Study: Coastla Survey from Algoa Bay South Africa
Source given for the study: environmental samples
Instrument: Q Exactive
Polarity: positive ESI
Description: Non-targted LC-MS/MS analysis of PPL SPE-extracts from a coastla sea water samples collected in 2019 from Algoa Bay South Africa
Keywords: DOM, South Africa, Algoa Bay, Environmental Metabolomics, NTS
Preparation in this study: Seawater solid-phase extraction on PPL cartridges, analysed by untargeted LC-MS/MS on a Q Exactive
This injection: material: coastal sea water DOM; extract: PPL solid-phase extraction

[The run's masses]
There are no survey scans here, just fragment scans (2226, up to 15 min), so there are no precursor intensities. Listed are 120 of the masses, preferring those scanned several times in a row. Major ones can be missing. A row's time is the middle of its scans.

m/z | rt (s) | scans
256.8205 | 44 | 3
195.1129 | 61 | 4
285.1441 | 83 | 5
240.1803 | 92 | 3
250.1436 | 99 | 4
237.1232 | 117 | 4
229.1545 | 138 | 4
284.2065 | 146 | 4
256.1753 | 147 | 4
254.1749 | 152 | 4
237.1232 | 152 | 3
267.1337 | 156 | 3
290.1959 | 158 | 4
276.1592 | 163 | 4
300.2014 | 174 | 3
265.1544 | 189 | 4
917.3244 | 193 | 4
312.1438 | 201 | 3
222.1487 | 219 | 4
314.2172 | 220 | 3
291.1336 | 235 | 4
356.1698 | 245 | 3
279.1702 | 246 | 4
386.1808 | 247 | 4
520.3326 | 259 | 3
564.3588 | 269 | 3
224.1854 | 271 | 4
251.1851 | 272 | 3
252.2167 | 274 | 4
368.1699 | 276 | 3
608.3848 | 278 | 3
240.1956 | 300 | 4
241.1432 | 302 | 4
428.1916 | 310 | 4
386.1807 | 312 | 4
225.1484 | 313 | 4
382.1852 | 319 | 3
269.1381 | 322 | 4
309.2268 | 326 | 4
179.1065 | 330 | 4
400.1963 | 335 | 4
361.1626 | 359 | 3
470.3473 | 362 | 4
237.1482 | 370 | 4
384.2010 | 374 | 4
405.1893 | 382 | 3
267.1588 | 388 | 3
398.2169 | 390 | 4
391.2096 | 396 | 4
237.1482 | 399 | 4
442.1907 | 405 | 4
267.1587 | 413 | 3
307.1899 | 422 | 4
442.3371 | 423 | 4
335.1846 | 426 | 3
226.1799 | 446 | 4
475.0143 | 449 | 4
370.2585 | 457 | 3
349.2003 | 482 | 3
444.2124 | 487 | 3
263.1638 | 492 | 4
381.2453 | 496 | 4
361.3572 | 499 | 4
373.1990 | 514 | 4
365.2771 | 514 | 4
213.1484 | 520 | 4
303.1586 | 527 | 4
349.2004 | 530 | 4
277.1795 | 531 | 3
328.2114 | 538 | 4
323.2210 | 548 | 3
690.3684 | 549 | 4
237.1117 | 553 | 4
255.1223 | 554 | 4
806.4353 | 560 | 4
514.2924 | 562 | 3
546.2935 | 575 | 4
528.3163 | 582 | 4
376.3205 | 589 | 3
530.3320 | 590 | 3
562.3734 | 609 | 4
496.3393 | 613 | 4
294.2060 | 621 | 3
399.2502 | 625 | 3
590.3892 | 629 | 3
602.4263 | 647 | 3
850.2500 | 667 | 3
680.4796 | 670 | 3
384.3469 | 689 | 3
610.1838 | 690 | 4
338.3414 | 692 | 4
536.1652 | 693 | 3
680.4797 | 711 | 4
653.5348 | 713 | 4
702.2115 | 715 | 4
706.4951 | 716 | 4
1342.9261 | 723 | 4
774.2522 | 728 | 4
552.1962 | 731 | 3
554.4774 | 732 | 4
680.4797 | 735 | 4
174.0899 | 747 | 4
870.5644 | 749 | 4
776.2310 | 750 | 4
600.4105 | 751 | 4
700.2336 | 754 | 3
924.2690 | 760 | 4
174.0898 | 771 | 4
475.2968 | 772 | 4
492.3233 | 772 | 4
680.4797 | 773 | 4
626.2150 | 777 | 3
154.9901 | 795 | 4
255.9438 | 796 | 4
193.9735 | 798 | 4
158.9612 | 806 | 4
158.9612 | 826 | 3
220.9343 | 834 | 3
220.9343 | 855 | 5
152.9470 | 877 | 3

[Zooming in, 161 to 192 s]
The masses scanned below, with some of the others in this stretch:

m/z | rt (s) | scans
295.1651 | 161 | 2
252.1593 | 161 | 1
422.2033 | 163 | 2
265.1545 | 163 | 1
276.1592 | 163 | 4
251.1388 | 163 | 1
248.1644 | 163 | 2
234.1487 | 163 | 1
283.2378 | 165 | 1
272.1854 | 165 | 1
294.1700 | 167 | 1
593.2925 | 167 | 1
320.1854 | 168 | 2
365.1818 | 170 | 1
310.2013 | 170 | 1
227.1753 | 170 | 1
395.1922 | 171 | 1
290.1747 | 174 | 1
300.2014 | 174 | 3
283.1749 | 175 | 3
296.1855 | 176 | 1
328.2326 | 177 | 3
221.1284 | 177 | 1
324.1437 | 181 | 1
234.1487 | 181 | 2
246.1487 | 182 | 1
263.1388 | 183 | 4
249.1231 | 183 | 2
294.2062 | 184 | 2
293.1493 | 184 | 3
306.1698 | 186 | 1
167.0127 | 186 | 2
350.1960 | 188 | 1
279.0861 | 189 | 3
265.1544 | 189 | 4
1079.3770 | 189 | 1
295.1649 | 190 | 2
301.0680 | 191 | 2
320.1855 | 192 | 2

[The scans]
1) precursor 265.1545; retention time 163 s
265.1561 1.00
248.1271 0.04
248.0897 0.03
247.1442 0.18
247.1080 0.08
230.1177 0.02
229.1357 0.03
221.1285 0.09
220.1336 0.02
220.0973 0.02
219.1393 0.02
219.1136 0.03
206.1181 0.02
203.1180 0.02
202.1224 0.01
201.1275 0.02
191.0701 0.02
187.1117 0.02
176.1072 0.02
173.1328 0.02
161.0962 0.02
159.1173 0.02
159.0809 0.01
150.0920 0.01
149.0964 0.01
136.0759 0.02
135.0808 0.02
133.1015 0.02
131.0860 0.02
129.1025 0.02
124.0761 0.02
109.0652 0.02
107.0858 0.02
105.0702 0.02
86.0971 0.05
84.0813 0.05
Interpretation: The ion is C14H21N2O3+. (p = 0.99).
Peaks:
265.1561: precursor
247.1442: C14H19N2O2+ (H2O lost)
230.1177: C14H16NO2+ (H2O + NH3 lost)
221.1285: C12H17N2O2+ (C2H4O lost)
220.1336: C13H18NO2+ (CH3NO lost)
220.0973: C12H14NO3+ (C2H7N lost)
219.1136: C12H15N2O2+ (C2H6O lost)
206.1181: C12H16NO2+ (C2H5NO lost)
203.1180: C12H15N2O+ (C2H6O2 lost)
202.1224: C13H16NO+ (CH5NO2 lost)
191.0701: C11H11O3+ (C3H10N2 lost)
187.1117: C13H15O+ (CH6N2O2 lost)
176.1072: C11H14NO+ (C3H7NO2 lost)
173.1328: C13H17+ (CH4N2O3 lost)
161.0962: C11H13O+
159.1173: C12H15+
159.0809: C11H11O+
150.0920: C9H12NO+
149.0964: C10H13O+
136.0759: C8H10NO+
135.0808: C9H11O+
133.1015: C10H13+
131.0860: C10H11+
129.1025: C6H13N2O+
124.0761: C7H10NO+
109.0652: C7H9O+
107.0858: C8H11+
105.0702: C8H9+
86.0971: C5H12N+
84.0813: C5H10N+

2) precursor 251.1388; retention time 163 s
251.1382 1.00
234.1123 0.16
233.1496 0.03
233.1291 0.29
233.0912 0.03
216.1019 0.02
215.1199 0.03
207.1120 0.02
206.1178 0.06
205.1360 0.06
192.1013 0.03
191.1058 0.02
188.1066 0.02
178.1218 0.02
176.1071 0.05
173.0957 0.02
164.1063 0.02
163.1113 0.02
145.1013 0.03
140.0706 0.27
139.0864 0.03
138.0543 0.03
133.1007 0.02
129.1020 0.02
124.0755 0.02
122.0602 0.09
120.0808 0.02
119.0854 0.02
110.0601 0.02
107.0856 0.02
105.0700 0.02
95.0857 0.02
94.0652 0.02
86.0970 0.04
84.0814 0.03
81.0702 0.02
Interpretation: The ion is C13H19N2O3+. (p = 0.98).
Peaks:
251.1382: precursor
234.1123: C13H16NO3+ (NH3 lost)
233.1291: C13H17N2O2+ (H2O lost)
216.1019: C13H14NO2+ (H2O + NH3 lost)
206.1178: C12H16NO2+ (CH3NO lost)
188.1066: C12H14NO+ (CH5NO2 lost)
176.1071: C11H14NO+ (C2H5NO2 lost)
173.0957: C12H13O+ (CH6N2O2 lost)
163.1113: C11H15O+ (C2H4N2O2 lost)
145.1013: C11H13+
140.0706: C7H10NO2+
139.0864: C7H11N2O+
138.0543: C7H8NO2+
133.1007: C10H13+
129.1020: C6H13N2O+
124.0755: C7H10NO+
122.0602: C7H8NO+
120.0808: C8H10N+
119.0854: C9H11+
110.0601: C6H8NO+
107.0856: C8H11+
105.0700: C8H9+
95.0857: C7H11+
94.0652: C6H8N+
86.0970: C5H12N+
84.0814: C5H10N+
81.0702: C6H9+

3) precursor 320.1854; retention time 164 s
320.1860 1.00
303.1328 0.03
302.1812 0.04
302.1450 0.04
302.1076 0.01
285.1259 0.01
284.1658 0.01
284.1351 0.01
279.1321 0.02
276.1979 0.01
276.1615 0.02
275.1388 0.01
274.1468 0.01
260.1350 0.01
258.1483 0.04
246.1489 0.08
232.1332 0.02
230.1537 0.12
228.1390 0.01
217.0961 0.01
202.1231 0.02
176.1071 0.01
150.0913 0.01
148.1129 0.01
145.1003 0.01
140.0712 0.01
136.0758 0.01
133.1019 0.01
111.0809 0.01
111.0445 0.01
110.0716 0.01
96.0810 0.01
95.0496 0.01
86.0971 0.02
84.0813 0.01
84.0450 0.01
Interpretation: The ion is C18H26NO4+. (p = 0.98).
Peaks:
320.1860: precursor
284.1658: C18H22NO2+ (2 H2O lost)
246.1489: C15H20NO2+ (C3H6O2 lost)
232.1332: C14H18NO2+ (C4H8O2 lost)
230.1537: C15H20NO+ (C3H6O3 lost)
228.1390: C15H18NO+ (C3H8O3 lost)
202.1231: C13H16NO+
176.1071: C11H14NO+
150.0913: C9H12NO+
148.1129: C10H14N+
140.0712: C7H10NO2+
136.0758: C8H10NO+
133.1019: C10H13+
111.0809: C7H11O+
111.0445: C6H7O2+
96.0810: C6H10N+
95.0496: C6H7O+
86.0971: C5H12N+
84.0813: C5H10N+
84.0450: C4H6NO+

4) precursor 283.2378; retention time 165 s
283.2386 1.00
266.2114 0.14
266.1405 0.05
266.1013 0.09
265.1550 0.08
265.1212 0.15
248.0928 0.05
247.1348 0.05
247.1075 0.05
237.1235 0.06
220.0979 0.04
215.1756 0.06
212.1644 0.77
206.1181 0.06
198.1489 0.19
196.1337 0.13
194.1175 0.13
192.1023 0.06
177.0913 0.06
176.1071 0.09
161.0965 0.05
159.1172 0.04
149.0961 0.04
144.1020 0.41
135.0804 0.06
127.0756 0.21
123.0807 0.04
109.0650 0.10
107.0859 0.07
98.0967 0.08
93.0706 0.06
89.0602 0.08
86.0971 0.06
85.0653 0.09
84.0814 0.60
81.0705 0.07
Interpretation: Best ion formula, uncertain: C16H31N2O2+. (p = 0.65).
Peaks:
283.2386: precursor
266.2114: C16H28NO2+ (NH3 lost)
215.1756: C11H23N2O2+ (C5H8 lost)
212.1644: C12H22NO2+ (C4H9N lost)
198.1489: C11H20NO2+ (C5H11N lost)
196.1337: C11H18NO2+ (C5H13N lost)
149.0961: C10H13O+
144.1020: C7H14NO2+
135.0804: C9H11O+
127.0756: C7H11O2+
123.0807: C8H11O+
109.0650: C7H9O+
107.0859: C8H11+
98.0967: C6H12N+
93.0706: C7H9+
86.0971: C5H12N+
85.0653: C5H9O+
84.0814: C5H10N+
81.0705: C6H9+

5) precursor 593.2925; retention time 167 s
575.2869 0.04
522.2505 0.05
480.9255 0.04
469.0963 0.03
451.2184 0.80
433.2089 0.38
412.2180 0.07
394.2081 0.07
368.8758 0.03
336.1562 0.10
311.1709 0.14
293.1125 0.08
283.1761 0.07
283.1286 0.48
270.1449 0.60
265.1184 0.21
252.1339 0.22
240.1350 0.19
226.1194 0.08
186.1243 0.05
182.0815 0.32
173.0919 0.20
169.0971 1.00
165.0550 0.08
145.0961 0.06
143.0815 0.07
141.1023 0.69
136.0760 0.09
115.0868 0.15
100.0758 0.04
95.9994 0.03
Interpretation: Likely formula C27H40N6O9 ([M+H]+, ion C27H41N6O9+). (p = 0.99). Class: Polypeptides.
Peaks:
451.2184: C21H31N4O7+
433.2089: C21H29N4O6+
336.1562: C16H22N3O5+
311.1709: C13H27O8+
283.1761: C12H27O7+
283.1286: C13H19N2O5+
270.1449: C12H20N3O4+
265.1184: C13H17N2O4+
252.1339: C10H16N6O2+•
240.1350: C11H18N3O3+
226.1194: C10H16N3O3+
186.1243: C8H16N3O2+
182.0815: C9H12NO3+
173.0919: C7H13N2O3+
169.0971: C8H13N2O2+
165.0550: C9H9O3+
143.0815: C6H11N2O2+
141.1023: C7H13N2O+
136.0760: C8H10NO+
115.0868: C5H11N2O+
Possible structures for C27H40N6O9 [M+H]+ (probability):
CC(N)C(=O)NC(C)C(=O)N1CCCC1C(=O)NC(C)C(=O)NC(C(=O)NC(Cc1ccc(O)cc1)C(=O)O)C(C)O (in silico) 16%
not listed 84%

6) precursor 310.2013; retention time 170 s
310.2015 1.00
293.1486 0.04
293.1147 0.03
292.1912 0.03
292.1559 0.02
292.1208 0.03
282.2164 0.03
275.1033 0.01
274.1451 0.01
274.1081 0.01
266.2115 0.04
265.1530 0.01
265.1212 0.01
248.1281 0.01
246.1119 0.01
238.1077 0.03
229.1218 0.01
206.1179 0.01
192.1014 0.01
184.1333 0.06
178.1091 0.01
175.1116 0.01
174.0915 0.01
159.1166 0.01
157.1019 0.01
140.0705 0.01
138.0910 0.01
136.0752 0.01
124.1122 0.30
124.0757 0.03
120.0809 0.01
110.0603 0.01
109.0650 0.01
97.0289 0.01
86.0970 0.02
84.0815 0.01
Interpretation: Best ion formula, uncertain: C17H28NO4+. (p = 0.79).
Peaks:
310.2015: precursor
292.1912: C17H26NO3+ (H2O lost)
266.2115: C16H28NO2+ (CO2 lost)
238.1077: C12H16NO4+ (C5H12 lost)
206.1179: C12H16NO2+
184.1333: C10H18NO2+
159.1166: C12H15+
124.1122: C8H14N+
124.0757: C7H10NO+
120.0809: C8H10N+
86.0970: C5H12N+
84.0815: C5H10N+

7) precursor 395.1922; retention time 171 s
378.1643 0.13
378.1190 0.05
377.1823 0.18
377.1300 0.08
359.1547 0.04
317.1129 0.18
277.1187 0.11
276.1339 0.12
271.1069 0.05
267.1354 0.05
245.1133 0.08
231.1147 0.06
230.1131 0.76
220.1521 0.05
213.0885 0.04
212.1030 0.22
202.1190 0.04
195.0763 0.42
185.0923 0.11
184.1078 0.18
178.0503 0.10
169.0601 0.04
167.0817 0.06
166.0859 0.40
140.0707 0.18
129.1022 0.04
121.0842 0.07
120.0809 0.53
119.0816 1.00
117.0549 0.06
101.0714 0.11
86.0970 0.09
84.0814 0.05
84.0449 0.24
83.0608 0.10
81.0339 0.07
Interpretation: Likely formula C18H26N4O6 ([M+H]+, ion C18H27N4O6+). (p = 1.00). Class: Polypeptides.
Peaks:
377.1823: C18H25N4O5+ (H2O lost)
317.1129: C16H17N2O5+
277.1187: C14H17N2O4+
267.1354: C13H19N2O4+
245.1133: C10H17N2O5+
230.1131: C9H16N3O4+
213.0885: C9H13N2O4+
212.1030: C9H14N3O3+
202.1190: C8H16N3O3+
195.0763: C9H11N2O3+
185.0923: C8H13N2O3+
184.1078: C8H14N3O2+
178.0503: C9H8NO3+
167.0817: C8H11N2O2+
166.0859: C9H12NO2+
140.0707: C7H10NO2+
120.0809: C8H10N+
119.0816: C4H11N2O2+
117.0549: C5H9O3+
101.0714: C4H9N2O+
86.0970: C5H12N+
84.0814: C5H10N+
84.0449: C4H6NO+
83.0608: C4H7N2+
81.0339: C5H5O+
Possible structures for C18H26N4O6 [M+H]+ (probability):
Thr-Gln-Phe, CC(O)C(N)C(=O)NC(CCC(N)=O)C(=O)NC(Cc1ccccc1)C(=O)O 48%
not listed 52%

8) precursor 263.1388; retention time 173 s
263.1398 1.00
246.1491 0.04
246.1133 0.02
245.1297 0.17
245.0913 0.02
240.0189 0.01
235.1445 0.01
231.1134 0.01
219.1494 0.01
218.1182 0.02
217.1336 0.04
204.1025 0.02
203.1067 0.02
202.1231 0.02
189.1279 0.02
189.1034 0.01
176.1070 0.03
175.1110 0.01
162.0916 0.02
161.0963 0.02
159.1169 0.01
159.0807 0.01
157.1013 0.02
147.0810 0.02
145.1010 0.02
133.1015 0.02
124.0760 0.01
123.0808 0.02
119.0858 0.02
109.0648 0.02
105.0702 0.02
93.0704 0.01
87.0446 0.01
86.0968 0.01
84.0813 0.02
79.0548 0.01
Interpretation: The ion is C14H19N2O3+. (p = 0.96).
Peaks:
263.1398: precursor
246.1133: C14H16NO3+ (NH3 lost)
245.1297: C14H17N2O2+ (H2O lost)
235.1445: C13H19N2O2+ (CO lost)
231.1134: C13H15N2O2+ (CH4O lost)
219.1494: C13H19N2O+ (CO2 lost)
218.1182: C13H16NO2+ (CH3NO lost)
217.1336: C13H17N2O+ (CH2O2 lost)
204.1025: C12H14NO2+ (C2H5NO lost)
203.1067: C13H15O2+ (CH4N2O lost)
202.1231: C13H16NO+ (CH3NO2 lost)
189.1279: C13H17O+ (CH2N2O2 lost)
189.1034: C11H13N2O+ (C3H6O2 lost)
176.1070: C11H14NO+ (C3H5NO2 lost)
162.0916: C10H12NO+
161.0963: C11H13O+
159.1169: C12H15+
159.0807: C11H11O+
157.1013: C12H13+
147.0810: C10H11O+
145.1010: C11H13+
133.1015: C10H13+
124.0760: C7H10NO+
123.0808: C8H11O+
119.0858: C9H11+
109.0648: C7H9O+
105.0702: C8H9+
93.0704: C7H9+
87.0446: C4H7O2+
86.0968: C5H12N+
84.0813: C5H10N+
79.0548: C6H7+

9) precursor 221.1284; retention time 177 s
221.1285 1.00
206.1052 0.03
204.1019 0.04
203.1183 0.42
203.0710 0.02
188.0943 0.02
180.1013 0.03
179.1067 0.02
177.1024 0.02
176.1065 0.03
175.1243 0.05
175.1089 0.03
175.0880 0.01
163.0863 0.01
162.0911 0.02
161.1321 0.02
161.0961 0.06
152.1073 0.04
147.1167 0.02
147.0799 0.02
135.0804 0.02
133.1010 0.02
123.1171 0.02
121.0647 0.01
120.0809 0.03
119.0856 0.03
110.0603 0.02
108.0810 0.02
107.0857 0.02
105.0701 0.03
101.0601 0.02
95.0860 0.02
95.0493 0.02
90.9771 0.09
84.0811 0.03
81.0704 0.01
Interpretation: The ion is C12H17N2O2+. (p = 0.99).
Peaks:
221.1285: precursor
204.1019: C12H14NO2+ (NH3 lost)
203.1183: C12H15N2O+ (H2O lost)
179.1067: C11H15O2+ (CH2N2 lost)
176.1065: C11H14NO+ (CH3NO lost)
175.1243: C11H15N2+ (CH2O2 lost)
162.0911: C10H12NO+ (C2H5NO lost)
161.0961: C11H13O+ (CH4N2O lost)
152.1073: C9H14NO+ (C3H3NO lost)
147.1167: C11H15+ (CH2N2O2 lost)
133.1010: C10H13+ (C2H4N2O2 lost)
120.0809: C8H10N+
119.0856: C9H11+
108.0810: C7H10N+
107.0857: C8H11+
105.0701: C8H9+
101.0601: C5H9O2+
95.0860: C7H11+
84.0811: C5H10N+

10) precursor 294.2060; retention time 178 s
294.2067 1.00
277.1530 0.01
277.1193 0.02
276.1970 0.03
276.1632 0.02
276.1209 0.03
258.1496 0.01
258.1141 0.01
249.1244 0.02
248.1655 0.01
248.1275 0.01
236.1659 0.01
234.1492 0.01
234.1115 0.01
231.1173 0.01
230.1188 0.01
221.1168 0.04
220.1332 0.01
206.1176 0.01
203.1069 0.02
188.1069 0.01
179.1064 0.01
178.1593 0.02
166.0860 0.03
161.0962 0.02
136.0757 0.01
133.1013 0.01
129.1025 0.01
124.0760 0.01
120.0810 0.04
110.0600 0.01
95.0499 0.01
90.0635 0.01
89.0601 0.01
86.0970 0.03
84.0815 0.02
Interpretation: The ion is C17H28NO3+. (p = 0.98).
Peaks:
294.2067: precursor
276.1970: C17H26NO2+ (H2O lost)
248.1655: C15H22NO2+ (C2H6O lost)
236.1659: C14H22NO2+ (C3H6O lost)
234.1492: C14H20NO2+ (C3H8O lost)
221.1168: C13H17O3+ (C4H11N lost)
220.1332: C13H18NO2+ (C4H10O lost)
206.1176: C12H16NO2+ (C5H12O lost)
179.1064: C11H15O2+
178.1593: C12H20N+
166.0860: C9H12NO2+
161.0962: C11H13O+
136.0757: C8H10NO+
133.1013: C10H13+
124.0760: C7H10NO+
120.0810: C8H10N+
110.0600: C6H8NO+
95.0499: C6H7O+
86.0970: C5H12N+
84.0815: C5H10N+

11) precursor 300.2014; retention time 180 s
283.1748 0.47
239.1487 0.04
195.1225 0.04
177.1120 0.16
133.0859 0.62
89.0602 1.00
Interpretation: Best structure, with high confidence: Hexaethylene glycol, OCCOCCOCCOCCOCCOCCO (C12H26O7, [M+NH4]+). (p = 0.95).
Peaks:
283.1748: C12H27O7+ (NH3 lost)
195.1225: C8H19O5+ (*OCCOCCOCCOCCO)
133.0859: C6H13O3+ (*CCOCCOCCO)
89.0602: C4H9O2+ (*CCOCCO)
Possible structures for C12H26O7 [M+NH4]+ (probability):
Hexaethylene glycol, OCCOCCOCCOCCOCCOCCO 95%
not listed 5%

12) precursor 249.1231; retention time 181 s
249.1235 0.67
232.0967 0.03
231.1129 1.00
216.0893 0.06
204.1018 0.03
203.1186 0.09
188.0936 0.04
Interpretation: The ion is C13H17N2O3+. (p = 1.00).
Peaks:
249.1235: precursor
231.1129: C13H15N2O2+ (H2O lost)
203.1186: C12H15N2O+ (CH2O2 lost)

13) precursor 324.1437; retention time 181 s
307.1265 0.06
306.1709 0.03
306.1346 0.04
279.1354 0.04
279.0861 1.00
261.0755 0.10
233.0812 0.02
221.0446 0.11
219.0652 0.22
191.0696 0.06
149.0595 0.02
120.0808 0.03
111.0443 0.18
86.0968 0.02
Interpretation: Best ion formula, uncertain: C16H22NO6+. (p = 0.83).
Peaks:
279.0861: C14H15O6+ (C2H7N lost)
261.0755: C14H13O5+
221.0446: C11H9O5+
219.0652: C12H11O4+
111.0443: C6H7O2+

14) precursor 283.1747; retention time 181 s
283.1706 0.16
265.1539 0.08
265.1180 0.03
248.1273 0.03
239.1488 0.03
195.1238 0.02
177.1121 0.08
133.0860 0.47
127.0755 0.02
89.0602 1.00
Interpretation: Comes out with scan 11, and the two masses fit one molecule, C12H26O7, as [M+NH4]+ there and [M+H]+ here. Hexaethylene glycol, C12H26O7, [M+H]+, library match (level 2). SMILES OCCOCCOCCOCCOCCOCCO.
Peaks:
239.1488: C10H23O6+ (C2H4O lost)
195.1238: C8H19O5+ (*OCCOCCOCCOCCO)
177.1121: C8H17O4+ (*CCOCCOCCOCCO)
133.0860: C6H13O3+ (*CCOCCOCCO)
89.0602: C4H9O2+ (*CCOCCO)

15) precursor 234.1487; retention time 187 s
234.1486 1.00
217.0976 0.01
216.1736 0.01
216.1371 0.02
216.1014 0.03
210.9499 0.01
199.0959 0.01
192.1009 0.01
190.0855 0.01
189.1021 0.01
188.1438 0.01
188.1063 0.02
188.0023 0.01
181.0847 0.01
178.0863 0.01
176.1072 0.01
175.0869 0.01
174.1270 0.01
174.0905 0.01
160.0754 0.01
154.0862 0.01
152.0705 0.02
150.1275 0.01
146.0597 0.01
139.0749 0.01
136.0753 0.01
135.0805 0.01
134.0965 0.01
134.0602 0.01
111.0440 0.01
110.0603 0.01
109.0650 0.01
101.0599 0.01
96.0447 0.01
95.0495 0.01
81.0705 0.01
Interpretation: The ion is C14H20NO2+. (p = 0.95).
Peaks:
234.1486: precursor
188.1438: C13H18N+ (CH2O2 lost)
178.0863: C10H12NO2+ (C4H8 lost)
176.1072: C11H14NO+ (C3H6O lost)
160.0754: C10H10NO+ (C4H10O lost)
154.0862: C8H12NO2+ (C6H8 lost)
152.0705: C8H10NO2+ (C6H10 lost)
150.1275: C10H16N+ (C4H4O2 lost)
146.0597: C9H8NO+ (C5H12O lost)
139.0749: C8H11O2+ (C6H9N lost)
136.0753: C8H10NO+ (C6H10O lost)
135.0805: C9H11O+ (C5H9NO lost)
134.0965: C9H12N+
134.0602: C8H8NO+
111.0440: C6H7O2+
110.0603: C6H8NO+
109.0650: C7H9O+
101.0599: C5H9O2+
96.0447: C5H6NO+
95.0495: C6H7O+
81.0705: C6H9+

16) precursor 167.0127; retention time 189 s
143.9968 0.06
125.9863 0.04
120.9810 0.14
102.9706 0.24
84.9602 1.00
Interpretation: Reads as inorganic or metal-containing ion. (p = 0.80)

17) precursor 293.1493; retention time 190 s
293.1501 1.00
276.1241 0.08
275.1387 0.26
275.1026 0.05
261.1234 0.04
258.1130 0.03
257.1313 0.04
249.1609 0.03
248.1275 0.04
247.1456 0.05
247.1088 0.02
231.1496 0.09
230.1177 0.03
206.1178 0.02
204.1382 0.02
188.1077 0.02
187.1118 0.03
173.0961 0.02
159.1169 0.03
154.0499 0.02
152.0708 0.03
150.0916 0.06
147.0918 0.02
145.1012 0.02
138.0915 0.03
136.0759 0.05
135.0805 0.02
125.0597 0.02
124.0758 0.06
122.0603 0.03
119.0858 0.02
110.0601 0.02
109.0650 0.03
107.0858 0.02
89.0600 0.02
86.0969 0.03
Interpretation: The ion is C15H21N2O4+. (p = 1.00).
Peaks:
293.1501: precursor
276.1241: C15H18NO4+ (NH3 lost)
261.1234: C14H17N2O3+ (CH4O lost)
258.1130: C15H16NO3+ (H2O + NH3 lost)
249.1609: C14H21N2O2+ (CO2 lost)
247.1456: C14H19N2O2+ (CH2O2 lost)
247.1088: C13H15N2O3+ (C2H6O lost)
231.1496: C14H19N2O+ (CH2O3 lost)
230.1177: C14H16NO2+ (CH5NO2 lost)
206.1178: C12H16NO2+ (C3H5NO2 lost)
204.1382: C13H18NO+ (C2H3NO3 lost)
188.1077: C12H14NO+
187.1118: C13H15O+
173.0961: C12H13O+
159.1169: C12H15+
154.0499: C7H8NO3+
152.0708: C8H10NO2+
150.0916: C9H12NO+
147.0918: C9H11N2+
145.1012: C11H13+
138.0915: C8H12NO+
136.0759: C8H10NO+
135.0805: C9H11O+
125.0597: C7H9O2+
124.0758: C7H10NO+
122.0603: C7H8NO+
119.0858: C9H11+
110.0601: C6H8NO+
109.0650: C7H9O+
107.0858: C8H11+
86.0969: C5H12N+

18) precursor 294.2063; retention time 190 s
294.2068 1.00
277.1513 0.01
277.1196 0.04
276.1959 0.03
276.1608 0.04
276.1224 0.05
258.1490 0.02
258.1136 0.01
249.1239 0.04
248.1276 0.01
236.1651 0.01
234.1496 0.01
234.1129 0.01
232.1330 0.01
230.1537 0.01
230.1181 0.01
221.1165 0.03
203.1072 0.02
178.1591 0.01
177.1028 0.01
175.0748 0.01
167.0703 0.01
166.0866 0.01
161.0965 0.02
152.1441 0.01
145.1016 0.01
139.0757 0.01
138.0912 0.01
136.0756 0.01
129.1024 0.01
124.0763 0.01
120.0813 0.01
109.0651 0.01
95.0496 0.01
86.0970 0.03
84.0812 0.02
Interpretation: Likely formula C17H27NO3 ([M+H]+, ion C17H28NO3+).

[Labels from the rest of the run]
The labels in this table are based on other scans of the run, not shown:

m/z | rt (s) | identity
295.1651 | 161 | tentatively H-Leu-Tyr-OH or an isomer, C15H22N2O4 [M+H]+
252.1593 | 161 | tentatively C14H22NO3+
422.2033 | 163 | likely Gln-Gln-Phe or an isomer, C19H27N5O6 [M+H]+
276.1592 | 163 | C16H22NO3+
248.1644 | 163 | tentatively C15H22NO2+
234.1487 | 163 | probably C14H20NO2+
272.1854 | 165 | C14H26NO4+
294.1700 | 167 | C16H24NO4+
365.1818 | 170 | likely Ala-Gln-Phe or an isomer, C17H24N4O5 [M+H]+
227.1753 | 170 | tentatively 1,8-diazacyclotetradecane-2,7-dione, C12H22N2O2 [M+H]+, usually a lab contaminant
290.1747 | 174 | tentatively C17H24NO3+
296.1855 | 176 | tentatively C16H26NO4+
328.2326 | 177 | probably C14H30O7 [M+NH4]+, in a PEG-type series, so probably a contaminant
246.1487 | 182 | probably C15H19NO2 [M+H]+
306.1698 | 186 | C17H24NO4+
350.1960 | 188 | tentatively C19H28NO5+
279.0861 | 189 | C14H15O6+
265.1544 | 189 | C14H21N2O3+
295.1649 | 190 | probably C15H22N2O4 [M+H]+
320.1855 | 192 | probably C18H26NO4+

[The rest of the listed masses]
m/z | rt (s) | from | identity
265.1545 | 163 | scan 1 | C14H21N2O3+
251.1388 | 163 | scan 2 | C13H19N2O3+
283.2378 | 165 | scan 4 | tentatively C16H31N2O2+
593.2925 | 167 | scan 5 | probably C27H40N6O9 [M+H]+
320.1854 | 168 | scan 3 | C18H26NO4+
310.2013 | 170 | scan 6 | tentatively C17H28NO4+
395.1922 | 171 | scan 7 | probably C18H26N4O6 [M+H]+
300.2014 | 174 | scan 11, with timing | probably [M+NH4]+ of the molecule that gives 283.1749 (putatively Hexaethylene glycol), usually a lab contaminant
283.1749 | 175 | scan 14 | putatively Hexaethylene glycol, C12H26O7 [M+H]+, usually a lab contaminant
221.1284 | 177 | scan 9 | C12H17N2O2+
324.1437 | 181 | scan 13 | tentatively C16H22NO6+
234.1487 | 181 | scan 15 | C14H20NO2+
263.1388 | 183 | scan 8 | C14H19N2O3+
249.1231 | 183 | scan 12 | C13H17N2O3+
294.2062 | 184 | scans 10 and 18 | probably C17H27NO3 [M+H]+
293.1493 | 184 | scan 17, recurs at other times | C15H21N2O4+ (perhaps background, or a peak's tail)
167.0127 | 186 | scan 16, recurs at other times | probably an inorganic or metal-containing ion (perhaps background, or a peak's tail)
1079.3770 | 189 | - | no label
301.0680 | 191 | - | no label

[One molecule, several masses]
- At 175 s, 2 masses probably come from one molecule, putatively Hexaethylene glycol (C12H26O7), usually a lab contaminant: 283.1749 [M+H]+ and 300.2014 [M+NH4]+.